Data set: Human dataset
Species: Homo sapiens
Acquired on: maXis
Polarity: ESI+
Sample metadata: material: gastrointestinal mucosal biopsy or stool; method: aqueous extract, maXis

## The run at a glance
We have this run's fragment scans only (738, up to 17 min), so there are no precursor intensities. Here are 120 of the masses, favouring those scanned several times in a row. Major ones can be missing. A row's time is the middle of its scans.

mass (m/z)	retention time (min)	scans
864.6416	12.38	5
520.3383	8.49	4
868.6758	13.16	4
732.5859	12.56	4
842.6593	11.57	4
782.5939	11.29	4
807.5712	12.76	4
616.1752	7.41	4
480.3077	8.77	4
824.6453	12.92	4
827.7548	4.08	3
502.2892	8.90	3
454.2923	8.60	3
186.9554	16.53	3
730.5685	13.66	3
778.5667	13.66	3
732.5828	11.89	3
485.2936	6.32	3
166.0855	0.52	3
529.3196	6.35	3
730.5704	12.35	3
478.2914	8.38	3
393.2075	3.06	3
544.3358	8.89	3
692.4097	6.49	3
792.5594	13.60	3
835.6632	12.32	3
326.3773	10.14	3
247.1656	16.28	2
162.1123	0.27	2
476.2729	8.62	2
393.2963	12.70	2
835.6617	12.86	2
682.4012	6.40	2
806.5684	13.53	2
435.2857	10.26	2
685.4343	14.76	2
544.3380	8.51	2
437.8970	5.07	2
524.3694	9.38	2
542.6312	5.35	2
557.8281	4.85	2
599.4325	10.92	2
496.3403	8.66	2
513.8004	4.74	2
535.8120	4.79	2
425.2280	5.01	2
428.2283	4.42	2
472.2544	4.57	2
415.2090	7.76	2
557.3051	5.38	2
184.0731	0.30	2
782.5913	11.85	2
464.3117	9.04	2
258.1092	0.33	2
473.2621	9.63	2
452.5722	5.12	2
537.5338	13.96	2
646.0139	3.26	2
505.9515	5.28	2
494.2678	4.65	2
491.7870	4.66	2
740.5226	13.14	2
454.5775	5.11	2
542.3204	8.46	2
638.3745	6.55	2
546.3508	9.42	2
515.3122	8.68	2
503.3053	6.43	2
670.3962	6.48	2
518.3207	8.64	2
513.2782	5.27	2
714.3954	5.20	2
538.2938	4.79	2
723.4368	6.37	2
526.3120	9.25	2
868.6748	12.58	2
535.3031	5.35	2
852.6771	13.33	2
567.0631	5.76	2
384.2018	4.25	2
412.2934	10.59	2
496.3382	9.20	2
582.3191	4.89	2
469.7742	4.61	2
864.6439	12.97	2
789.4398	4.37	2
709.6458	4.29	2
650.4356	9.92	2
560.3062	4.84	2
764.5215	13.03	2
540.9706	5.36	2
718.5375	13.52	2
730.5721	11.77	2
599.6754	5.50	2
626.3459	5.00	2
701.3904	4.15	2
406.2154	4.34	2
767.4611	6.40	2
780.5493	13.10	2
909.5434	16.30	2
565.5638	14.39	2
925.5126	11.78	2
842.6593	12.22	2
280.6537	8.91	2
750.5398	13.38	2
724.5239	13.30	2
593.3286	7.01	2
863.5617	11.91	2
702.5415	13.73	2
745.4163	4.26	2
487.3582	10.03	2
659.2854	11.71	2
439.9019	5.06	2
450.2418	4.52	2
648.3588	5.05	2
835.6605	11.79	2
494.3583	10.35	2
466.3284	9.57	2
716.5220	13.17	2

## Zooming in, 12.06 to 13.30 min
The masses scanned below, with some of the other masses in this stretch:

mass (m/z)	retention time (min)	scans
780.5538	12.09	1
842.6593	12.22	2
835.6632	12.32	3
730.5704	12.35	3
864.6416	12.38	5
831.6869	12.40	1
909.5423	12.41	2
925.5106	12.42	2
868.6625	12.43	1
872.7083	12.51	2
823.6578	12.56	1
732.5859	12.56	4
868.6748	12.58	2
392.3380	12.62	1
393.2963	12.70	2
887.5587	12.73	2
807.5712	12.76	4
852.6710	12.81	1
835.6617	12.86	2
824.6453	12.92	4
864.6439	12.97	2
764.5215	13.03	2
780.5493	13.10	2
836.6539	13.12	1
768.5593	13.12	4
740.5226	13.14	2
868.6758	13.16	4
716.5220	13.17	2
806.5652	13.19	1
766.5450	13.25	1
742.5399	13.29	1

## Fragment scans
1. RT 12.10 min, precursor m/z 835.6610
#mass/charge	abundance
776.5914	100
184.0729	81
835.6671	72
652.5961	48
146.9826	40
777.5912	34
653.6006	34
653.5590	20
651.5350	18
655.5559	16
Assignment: Probably SM 42:2;O2, C47H93N2O6P, as [M+Na]+. (p = 0.74).
Annotated peaks:
776.5914 = C44H84NNaO6P+ loss of C3H9N
777.5912 = C43H83N2NaO6P+ loss of C4H10
835.6671 = C47H93N2NaO6P+ (precursor)

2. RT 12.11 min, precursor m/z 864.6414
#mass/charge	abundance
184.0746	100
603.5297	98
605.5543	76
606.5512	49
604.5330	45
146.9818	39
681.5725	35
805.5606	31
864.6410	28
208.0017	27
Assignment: Tentatively the lipid PC 42:5 (C50H90NO8P, [M+H]+). A better scan would help confirm this. (p = 0.64)

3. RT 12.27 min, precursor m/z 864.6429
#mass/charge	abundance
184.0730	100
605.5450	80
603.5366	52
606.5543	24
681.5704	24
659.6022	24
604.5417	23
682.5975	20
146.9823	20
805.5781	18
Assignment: Tentative composition C48H92NNaO8P+. This ion alone may not settle the call. (p = 0.79).
Annotated peaks:
146.9823 = C2H5NaO4P+
603.5366 = C39H71O4+

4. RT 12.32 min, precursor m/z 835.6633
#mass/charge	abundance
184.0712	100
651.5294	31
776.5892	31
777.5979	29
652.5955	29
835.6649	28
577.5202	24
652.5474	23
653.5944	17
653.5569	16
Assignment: The ion is C47H93N2NaO6P+. (p = 0.98).
Annotated peaks:
776.5892 = C44H84NNaO6P+ loss of C3H9N
835.6649 = C47H93N2NaO6P+ (precursor)

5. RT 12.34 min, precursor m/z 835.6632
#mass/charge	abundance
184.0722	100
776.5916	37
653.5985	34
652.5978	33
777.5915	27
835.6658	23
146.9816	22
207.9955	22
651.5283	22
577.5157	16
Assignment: Tentative composition C47H93N2NaO6P+. (p = 0.74).
Annotated peaks:
146.9816 = C2H5NaO4P+
776.5916 = C44H84NNaO6P+ loss of C3H9N
777.5915 = C43H83N2NaO6P+ loss of C4H10
835.6658 = C47H93N2NaO6P+ (precursor)

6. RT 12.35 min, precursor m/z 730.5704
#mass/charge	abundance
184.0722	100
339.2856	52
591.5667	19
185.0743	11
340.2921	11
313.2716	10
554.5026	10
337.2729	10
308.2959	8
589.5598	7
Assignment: Tentative composition C41H81NO7P+. (p = 0.80).
Annotated peaks:
184.0722 = C5H15NO4P+
308.2959 = C20H38NO+
313.2716 = C19H37O3+
337.2729 = C21H37O3+
339.2856 = C21H39O3+
591.5667 = C39H75O3+

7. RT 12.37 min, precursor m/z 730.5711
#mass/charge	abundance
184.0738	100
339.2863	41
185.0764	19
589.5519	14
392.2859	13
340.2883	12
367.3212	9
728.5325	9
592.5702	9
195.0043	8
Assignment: Tentative composition C41H81NO7P+. (p = 0.74). Class: Glycerophospholipids.
Annotated peaks:
195.0043 = C5H8O6P+
339.2863 = C21H39O3+
367.3212 = C23H43O3+
589.5519 = C39H73O3+

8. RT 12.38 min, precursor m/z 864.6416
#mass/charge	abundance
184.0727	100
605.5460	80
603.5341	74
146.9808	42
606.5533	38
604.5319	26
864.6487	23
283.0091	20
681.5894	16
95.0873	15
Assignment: Tentatively the lipid PC 42:5 (C50H90NO8P, [M+H]+). (p = 0.56).
Annotated peaks:
184.0727 = C5H15NO4P+
603.5341 = C39H71O4+
605.5460 = C39H73O4+
606.5533 = C35H77NO4P+
864.6487 = C50H91NO8P+ (precursor)

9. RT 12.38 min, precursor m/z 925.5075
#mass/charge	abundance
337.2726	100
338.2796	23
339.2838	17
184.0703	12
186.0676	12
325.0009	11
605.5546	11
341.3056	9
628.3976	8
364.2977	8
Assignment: No confident formula. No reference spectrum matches.

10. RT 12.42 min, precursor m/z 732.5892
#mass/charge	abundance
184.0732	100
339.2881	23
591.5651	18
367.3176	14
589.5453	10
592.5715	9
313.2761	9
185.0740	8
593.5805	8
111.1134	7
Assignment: Tentative composition C41H83NO7P+. (p = 0.74). Class: Glycerophospholipids.
Annotated peaks:
184.0732 = C5H15NO4P+
339.2881 = C21H39O3+
367.3176 = C23H43O3+

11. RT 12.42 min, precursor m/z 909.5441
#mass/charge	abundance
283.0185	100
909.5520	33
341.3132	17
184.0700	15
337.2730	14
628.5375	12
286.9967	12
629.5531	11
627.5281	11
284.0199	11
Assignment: Probably PI 38:4, C47H83O13P, as [M+Na]+. (p = 0.74).
Annotated peaks:
629.5531 = C41H73O4+
909.5520 = C47H83NaO13P+ (precursor)

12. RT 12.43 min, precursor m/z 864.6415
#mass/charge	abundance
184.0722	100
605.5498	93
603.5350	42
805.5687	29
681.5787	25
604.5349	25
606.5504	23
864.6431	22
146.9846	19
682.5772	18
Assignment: Probably PC 42:5, C50H90NO8P, as [M+H]+. A better scan would help confirm this. (p = 0.70).
Annotated peaks:
146.9846 = C4H4O4P+
184.0722 = C5H15NO4P+
603.5350 = C39H71O4+
605.5498 = C39H73O4+
805.5687 = C47H82O8P+ loss of C3H9N
864.6431 = C50H91NO8P+ (precursor)

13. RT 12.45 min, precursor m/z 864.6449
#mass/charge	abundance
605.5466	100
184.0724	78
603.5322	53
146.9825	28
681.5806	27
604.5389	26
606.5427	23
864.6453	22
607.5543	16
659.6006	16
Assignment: Probably PC 42:5, C50H90NO8P, as [M+H]+. (p = 0.76).
Annotated peaks:
146.9825 = C4H4O4P+
184.0724 = C5H15NO4P+
603.5322 = C39H71O4+
605.5466 = C39H73O4+
606.5427 = C38H72NO4+
659.6006 = C43H79O4+
864.6453 = C50H91NO8P+ (precursor)

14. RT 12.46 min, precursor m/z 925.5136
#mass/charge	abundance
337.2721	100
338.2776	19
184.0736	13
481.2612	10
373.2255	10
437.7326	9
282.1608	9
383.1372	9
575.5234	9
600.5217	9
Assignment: Elutes with scan 11, and together they fit one molecule, C47H83O13P, as [M+Na]+ there and [M+K]+ here. Without that clue: Tentatively CCCCCC=CCC=CCCCCCCCC(=O)OCC(O)COP(=O)(O)OCC(O)COP(=O)(O)OCC(O)COC(=O)CCCCCCCC=CCC=CCCCCC or a related isomer (C45H82O15P2, [M+H]+). (p = 0.52).
Annotated peaks:
337.2721 = C21H37O3+
575.5234 = C34H71O6+
Candidates for C45H82O15P2 [M+H]+, with the chance of each:
CCCCCC=CCC=CCCCCCCCC(=O)OCC(O)COP(=O)(O)OCC(O)COP(=O)(O)OCC(O)COC(=O)CCCCCCCC=CCC=CCCCCC 0.45
none of these 0.55

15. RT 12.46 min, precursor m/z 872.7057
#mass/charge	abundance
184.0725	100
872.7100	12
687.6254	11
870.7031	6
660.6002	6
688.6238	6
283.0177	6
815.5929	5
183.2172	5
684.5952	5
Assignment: Tentative composition C50H99NO8P+. (p = 0.64).
Annotated peaks:
184.0725 = C5H15NO4P+
660.6002 = C39H83NO4P+
687.6254 = C45H83O4+
688.6238 = C44H82NO4+

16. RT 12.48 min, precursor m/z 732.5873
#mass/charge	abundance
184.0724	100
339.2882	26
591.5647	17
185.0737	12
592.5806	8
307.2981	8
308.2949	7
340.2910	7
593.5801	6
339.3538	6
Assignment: Tentative composition C41H83NO7P+. (p = 0.74). Class: Glycerophospholipids.
Annotated peaks:
184.0724 = C5H15NO4P+
307.2981 = C21H39O+
308.2949 = C20H38NO+
339.2882 = C21H39O3+

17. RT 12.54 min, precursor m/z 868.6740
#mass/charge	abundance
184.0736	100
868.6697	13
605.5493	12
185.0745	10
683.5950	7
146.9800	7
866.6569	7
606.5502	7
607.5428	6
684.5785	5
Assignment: Tentatively the lipid PC 42:3 (C50H94NO8P, [M+H]+). (p = 0.68).
Annotated peaks:
605.5493 = C39H73O4+
607.5428 = C35H76O5P+
683.5950 = C45H79O4+
868.6697 = C50H95NO8P+ (precursor)

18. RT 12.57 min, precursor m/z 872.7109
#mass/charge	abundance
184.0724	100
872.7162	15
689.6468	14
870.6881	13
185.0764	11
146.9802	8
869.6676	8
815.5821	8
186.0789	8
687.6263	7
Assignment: Probably PC 42:1, C50H98NO8P, as [M+H]+. (p = 0.74).
Annotated peaks:
184.0724 = C5H15NO4P+
687.6263 = C45H83O4+
689.6468 = C45H85O4+
872.7162 = C50H99NO8P+ (precursor)

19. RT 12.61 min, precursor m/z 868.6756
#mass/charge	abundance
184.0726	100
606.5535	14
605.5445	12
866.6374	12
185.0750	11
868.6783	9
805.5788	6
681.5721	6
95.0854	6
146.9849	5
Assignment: Likely formula C50H94NO8P ([M+H]+, ion C50H95NO8P+). (p = 0.83).
Annotated peaks:
95.0854 = C7H11+
146.9849 = C4H4O4P+
184.0726 = C5H15NO4P+
606.5535 = C35H77NO4P+
681.5721 = C38H82O7P+
868.6783 = C50H95NO8P+ (precursor)

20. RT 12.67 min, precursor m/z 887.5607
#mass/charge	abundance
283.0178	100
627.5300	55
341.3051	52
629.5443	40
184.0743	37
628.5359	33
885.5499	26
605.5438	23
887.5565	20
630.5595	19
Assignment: No confident formula. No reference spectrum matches.

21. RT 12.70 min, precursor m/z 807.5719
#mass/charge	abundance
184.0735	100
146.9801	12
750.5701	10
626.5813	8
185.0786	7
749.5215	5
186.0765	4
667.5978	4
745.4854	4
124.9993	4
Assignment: Probably PC 38:6, C46H80NO8P, as [M+H]+. What was isolated is the M+1 isotope of that ion. (p = 0.78)

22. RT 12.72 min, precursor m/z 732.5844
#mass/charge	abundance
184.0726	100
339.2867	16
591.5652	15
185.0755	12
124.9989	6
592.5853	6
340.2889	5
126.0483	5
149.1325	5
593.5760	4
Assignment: Tentative composition C41H83NO7P+. (p = 0.74).
Annotated peaks:
124.9989 = C2H6O4P+
149.1325 = C11H17+
184.0726 = C5H15NO4P+
339.2867 = C21H39O3+

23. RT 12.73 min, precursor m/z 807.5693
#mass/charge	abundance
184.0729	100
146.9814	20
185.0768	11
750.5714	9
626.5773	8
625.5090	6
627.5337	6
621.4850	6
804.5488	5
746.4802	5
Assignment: Probably PC 38:6, C46H80NO8P, as [M+H]+. What was isolated is the M+1 isotope of that ion. (p = 0.82)

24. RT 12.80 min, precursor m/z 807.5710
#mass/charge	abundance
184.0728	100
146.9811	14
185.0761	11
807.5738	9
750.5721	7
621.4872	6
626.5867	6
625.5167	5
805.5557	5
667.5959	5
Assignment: Tentatively the lipid PC 38:6 (C46H80NO8P, [M+H]+). What was isolated is the M+1 isotope of that ion. (p = 0.64)

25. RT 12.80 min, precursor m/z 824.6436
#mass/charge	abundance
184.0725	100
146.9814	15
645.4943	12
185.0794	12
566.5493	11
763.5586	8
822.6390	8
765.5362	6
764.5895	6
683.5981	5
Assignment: Tentative composition C48H91NO7P+. A better scan would help confirm this. (p = 0.50).
Annotated peaks:
184.0725 = C5H15NO4P+
185.0794 = C9H13O4+
566.5493 = C36H72NO3+
683.5981 = C45H79O4+
764.5895 = C45H83NO6P+ loss of C3H8O

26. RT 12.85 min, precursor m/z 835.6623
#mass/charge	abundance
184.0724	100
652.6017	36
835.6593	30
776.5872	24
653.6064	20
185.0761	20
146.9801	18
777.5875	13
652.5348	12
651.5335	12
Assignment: The ion is C47H93N2NaO6P+. (p = 0.93).
Annotated peaks:
776.5872 = C44H84NNaO6P+ loss of C3H9N
777.5875 = C43H83N2NaO6P+ loss of C4H10
835.6593 = C47H93N2NaO6P+ (precursor)

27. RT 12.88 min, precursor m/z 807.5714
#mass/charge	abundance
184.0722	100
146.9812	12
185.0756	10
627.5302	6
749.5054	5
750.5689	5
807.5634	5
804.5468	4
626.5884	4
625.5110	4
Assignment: Probably PC 38:6, C46H80NO8P, as [M+H]+. What was isolated is the M+1 isotope of that ion. (p = 0.72)

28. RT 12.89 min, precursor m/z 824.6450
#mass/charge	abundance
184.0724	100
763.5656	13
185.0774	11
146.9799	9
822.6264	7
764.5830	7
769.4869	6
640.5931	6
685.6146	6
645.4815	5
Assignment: Tentative composition C48H91NO7P+. A better scan would help confirm this. (p = 0.71).
Annotated peaks:
184.0724 = C5H15NO4P+
645.4815 = C36H70O7P+
685.6146 = C45H81O4+

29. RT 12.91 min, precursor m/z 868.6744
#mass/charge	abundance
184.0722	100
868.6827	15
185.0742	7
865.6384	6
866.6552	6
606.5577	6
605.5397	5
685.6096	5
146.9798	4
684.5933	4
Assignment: Likely formula C50H94NO8P ([M+H]+, ion C50H95NO8P+). (p = 0.74).
Annotated peaks:
184.0722 = C5H15NO4P+
606.5577 = C35H77NO4P+
684.5933 = C44H78NO4+
685.6096 = C45H81O4+
868.6827 = C50H95NO8P+ (precursor)

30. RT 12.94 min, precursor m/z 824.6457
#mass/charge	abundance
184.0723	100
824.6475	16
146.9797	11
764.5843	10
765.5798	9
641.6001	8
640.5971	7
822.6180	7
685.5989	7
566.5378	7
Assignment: Tentative composition C48H91NO7P+. (p = 0.58).
Annotated peaks:
184.0723 = C5H15NO4P+
765.5798 = C45H82O7P+ loss of C3H9N
824.6475 = C48H91NO7P+ (precursor)

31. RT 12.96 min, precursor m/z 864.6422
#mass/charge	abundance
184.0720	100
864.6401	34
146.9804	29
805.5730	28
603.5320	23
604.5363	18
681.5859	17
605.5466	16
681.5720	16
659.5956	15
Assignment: Tentative composition C50H91NO8P+. (p = 0.58).
Annotated peaks:
184.0720 = C5H15NO4P+
603.5320 = C39H71O4+
604.5363 = C35H75NO4P+
605.5466 = C39H73O4+
659.5956 = C43H79O4+
805.5730 = C47H82O8P+ loss of C3H9N
864.6401 = C50H91NO8P+ (precursor)

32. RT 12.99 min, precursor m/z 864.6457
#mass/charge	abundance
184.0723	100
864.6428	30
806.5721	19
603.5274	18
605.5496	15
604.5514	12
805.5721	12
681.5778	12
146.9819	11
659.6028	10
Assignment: Probably PC 42:5, C50H90NO8P, as [M+H]+. (p = 0.76).
Annotated peaks:
184.0723 = C5H15NO4P+
605.5496 = C39H73O4+
805.5721 = C47H82O8P+ loss of C3H9N
806.5721 = C46H81NO8P+ loss of C4H10
864.6428 = C50H91NO8P+ (precursor)

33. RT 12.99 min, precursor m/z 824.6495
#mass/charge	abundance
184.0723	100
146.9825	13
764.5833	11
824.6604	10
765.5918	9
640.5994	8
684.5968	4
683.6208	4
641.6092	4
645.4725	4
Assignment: Likely formula C48H90NO7P ([M+H]+, ion C48H91NO7P+). (p = 0.83). Class: Glycerophospholipids.
Annotated peaks:
146.9825 = C4H4O4P+
184.0723 = C5H15NO4P+
640.5994 = C43H78NO2+

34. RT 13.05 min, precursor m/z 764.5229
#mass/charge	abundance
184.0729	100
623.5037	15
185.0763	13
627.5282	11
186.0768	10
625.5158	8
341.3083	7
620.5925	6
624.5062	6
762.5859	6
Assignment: The ion is C43H75NO8P+. (p = 0.99).
Annotated peaks:
184.0729 = C5H15NO4P+
623.5037 = C41H67O4+
625.5158 = C41H69O4+

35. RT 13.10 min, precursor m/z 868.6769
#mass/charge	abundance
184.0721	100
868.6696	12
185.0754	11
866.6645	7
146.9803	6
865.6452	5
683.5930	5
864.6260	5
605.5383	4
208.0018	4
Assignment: Likely formula C50H94NO8P ([M+H]+, ion C50H95NO8P+). (p = 0.74). Class: Glycerophospholipids.
Annotated peaks:
184.0721 = C5H15NO4P+
683.5930 = C45H79O4+

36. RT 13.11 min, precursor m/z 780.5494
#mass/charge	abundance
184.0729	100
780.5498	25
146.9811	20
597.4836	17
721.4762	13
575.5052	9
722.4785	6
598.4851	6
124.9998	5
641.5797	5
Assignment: Tentative composition C42H80NNaO8P+. (p = 0.62). Class: Glycerophospholipids.
Annotated peaks:
146.9811 = C2H5NaO4P+
721.4762 = C39H71NaO8P+ loss of C3H9N
780.5498 = C42H80NNaO8P+ (precursor)

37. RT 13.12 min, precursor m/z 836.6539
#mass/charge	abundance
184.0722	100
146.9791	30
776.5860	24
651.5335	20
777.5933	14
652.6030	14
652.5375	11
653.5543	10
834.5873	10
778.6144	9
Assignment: Tentative composition C49H91NO7P+. (p = 0.64).
Annotated peaks:
184.0722 = C5H15NO4P+
651.5335 = C36H76O7P+
652.5375 = C39H75NO4P+
652.6030 = C44H78NO2+
778.6144 = C46H85NO6P+ loss of C3H6O

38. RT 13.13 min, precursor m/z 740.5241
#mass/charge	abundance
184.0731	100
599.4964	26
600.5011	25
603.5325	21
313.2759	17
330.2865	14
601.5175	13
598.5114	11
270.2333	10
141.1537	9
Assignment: Tentative composition C41H75NO8P+. (p = 0.67).
Annotated peaks:
184.0731 = C5H15NO4P+
601.5175 = C39H69O4+
603.5325 = C39H71O4+

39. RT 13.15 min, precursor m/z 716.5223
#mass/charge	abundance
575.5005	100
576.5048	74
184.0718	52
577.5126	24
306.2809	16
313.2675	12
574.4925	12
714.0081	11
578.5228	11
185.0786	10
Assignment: The ion is C39H75NO8P+. (p = 0.99). Class: Glycerophospholipids.
Annotated peaks:
184.0718 = C5H15NO4P+
306.2809 = C20H36NO+
574.4925 = C33H69NO4P+
575.5005 = C37H67O4+

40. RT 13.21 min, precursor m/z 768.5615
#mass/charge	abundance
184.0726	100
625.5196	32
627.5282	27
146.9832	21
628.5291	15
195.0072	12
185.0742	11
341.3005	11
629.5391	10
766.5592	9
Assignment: No confident formula. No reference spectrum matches.

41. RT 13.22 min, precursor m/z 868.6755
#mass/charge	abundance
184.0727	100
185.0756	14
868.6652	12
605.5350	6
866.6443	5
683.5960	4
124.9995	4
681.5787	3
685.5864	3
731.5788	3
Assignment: Likely formula C50H94NO8P ([M+H]+, ion C50H95NO8P+). (p = 0.96).
Annotated peaks:
184.0727 = C5H15NO4P+

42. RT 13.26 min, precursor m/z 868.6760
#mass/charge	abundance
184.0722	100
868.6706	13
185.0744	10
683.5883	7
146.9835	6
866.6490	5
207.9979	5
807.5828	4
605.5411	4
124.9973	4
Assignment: Likely formula C50H94NO8P ([M+H]+, ion C50H95NO8P+). (p = 0.78). Class: Glycerophospholipids.
Annotated peaks:
146.9835 = C4H4O4P+
184.0722 = C5H15NO4P+
868.6706 = C50H95NO8P+ (precursor)

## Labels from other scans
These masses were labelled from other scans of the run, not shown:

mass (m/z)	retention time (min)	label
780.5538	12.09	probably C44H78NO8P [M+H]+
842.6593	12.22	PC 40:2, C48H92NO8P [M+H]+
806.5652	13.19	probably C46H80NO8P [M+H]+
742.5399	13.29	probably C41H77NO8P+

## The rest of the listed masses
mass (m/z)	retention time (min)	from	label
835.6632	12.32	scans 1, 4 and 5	likely SM 42:2;O2, C47H93N2O6P [M+Na]+
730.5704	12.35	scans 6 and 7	tentatively C41H81NO7P+
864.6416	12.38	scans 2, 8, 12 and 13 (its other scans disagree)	likely PC 42:5, C50H90NO8P [M+H]+
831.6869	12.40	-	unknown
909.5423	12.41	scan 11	likely PI 38:4, C47H83O13P [M+Na]+
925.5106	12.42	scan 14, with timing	tentatively CCCCCC=CCC=CCCCCCCCC(=O)OCC(O)COP(=O)(O)OCC(O)COP(=O)(O)OCC(O)COC(=O)CCCCCCCC=CCC=CCCCCC or an isomer, C45H82O15P2 [M+H]+, though it may just be [M+K]+ of the molecule that gives 909.5423 (likely PI 38:4)
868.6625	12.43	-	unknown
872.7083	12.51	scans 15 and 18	likely PC 42:1, C50H98NO8P [M+H]+
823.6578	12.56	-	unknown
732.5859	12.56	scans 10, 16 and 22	tentatively C41H83NO7P+
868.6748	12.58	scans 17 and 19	tentatively PC 42:3, C50H94NO8P [M+H]+
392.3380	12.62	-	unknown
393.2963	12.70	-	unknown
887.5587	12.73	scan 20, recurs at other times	unknown (perhaps background, or a peak's tail)
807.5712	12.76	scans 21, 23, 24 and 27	perhaps an isotope peak of C46H81NO8P+
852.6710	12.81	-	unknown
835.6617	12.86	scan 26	C47H93N2NaO6P+
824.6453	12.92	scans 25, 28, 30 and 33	probably C48H90NO7P [M+H]+
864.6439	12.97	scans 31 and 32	likely PC 42:5, C50H90NO8P [M+H]+
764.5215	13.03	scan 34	C43H75NO8P+
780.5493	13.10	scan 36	tentatively C42H80NNaO8P+
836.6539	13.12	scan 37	tentatively C49H91NO7P+
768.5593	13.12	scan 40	unknown
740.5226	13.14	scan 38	tentatively C41H75NO8P+
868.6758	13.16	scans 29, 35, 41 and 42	probably C50H94NO8P [M+H]+
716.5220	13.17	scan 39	C39H75NO8P+
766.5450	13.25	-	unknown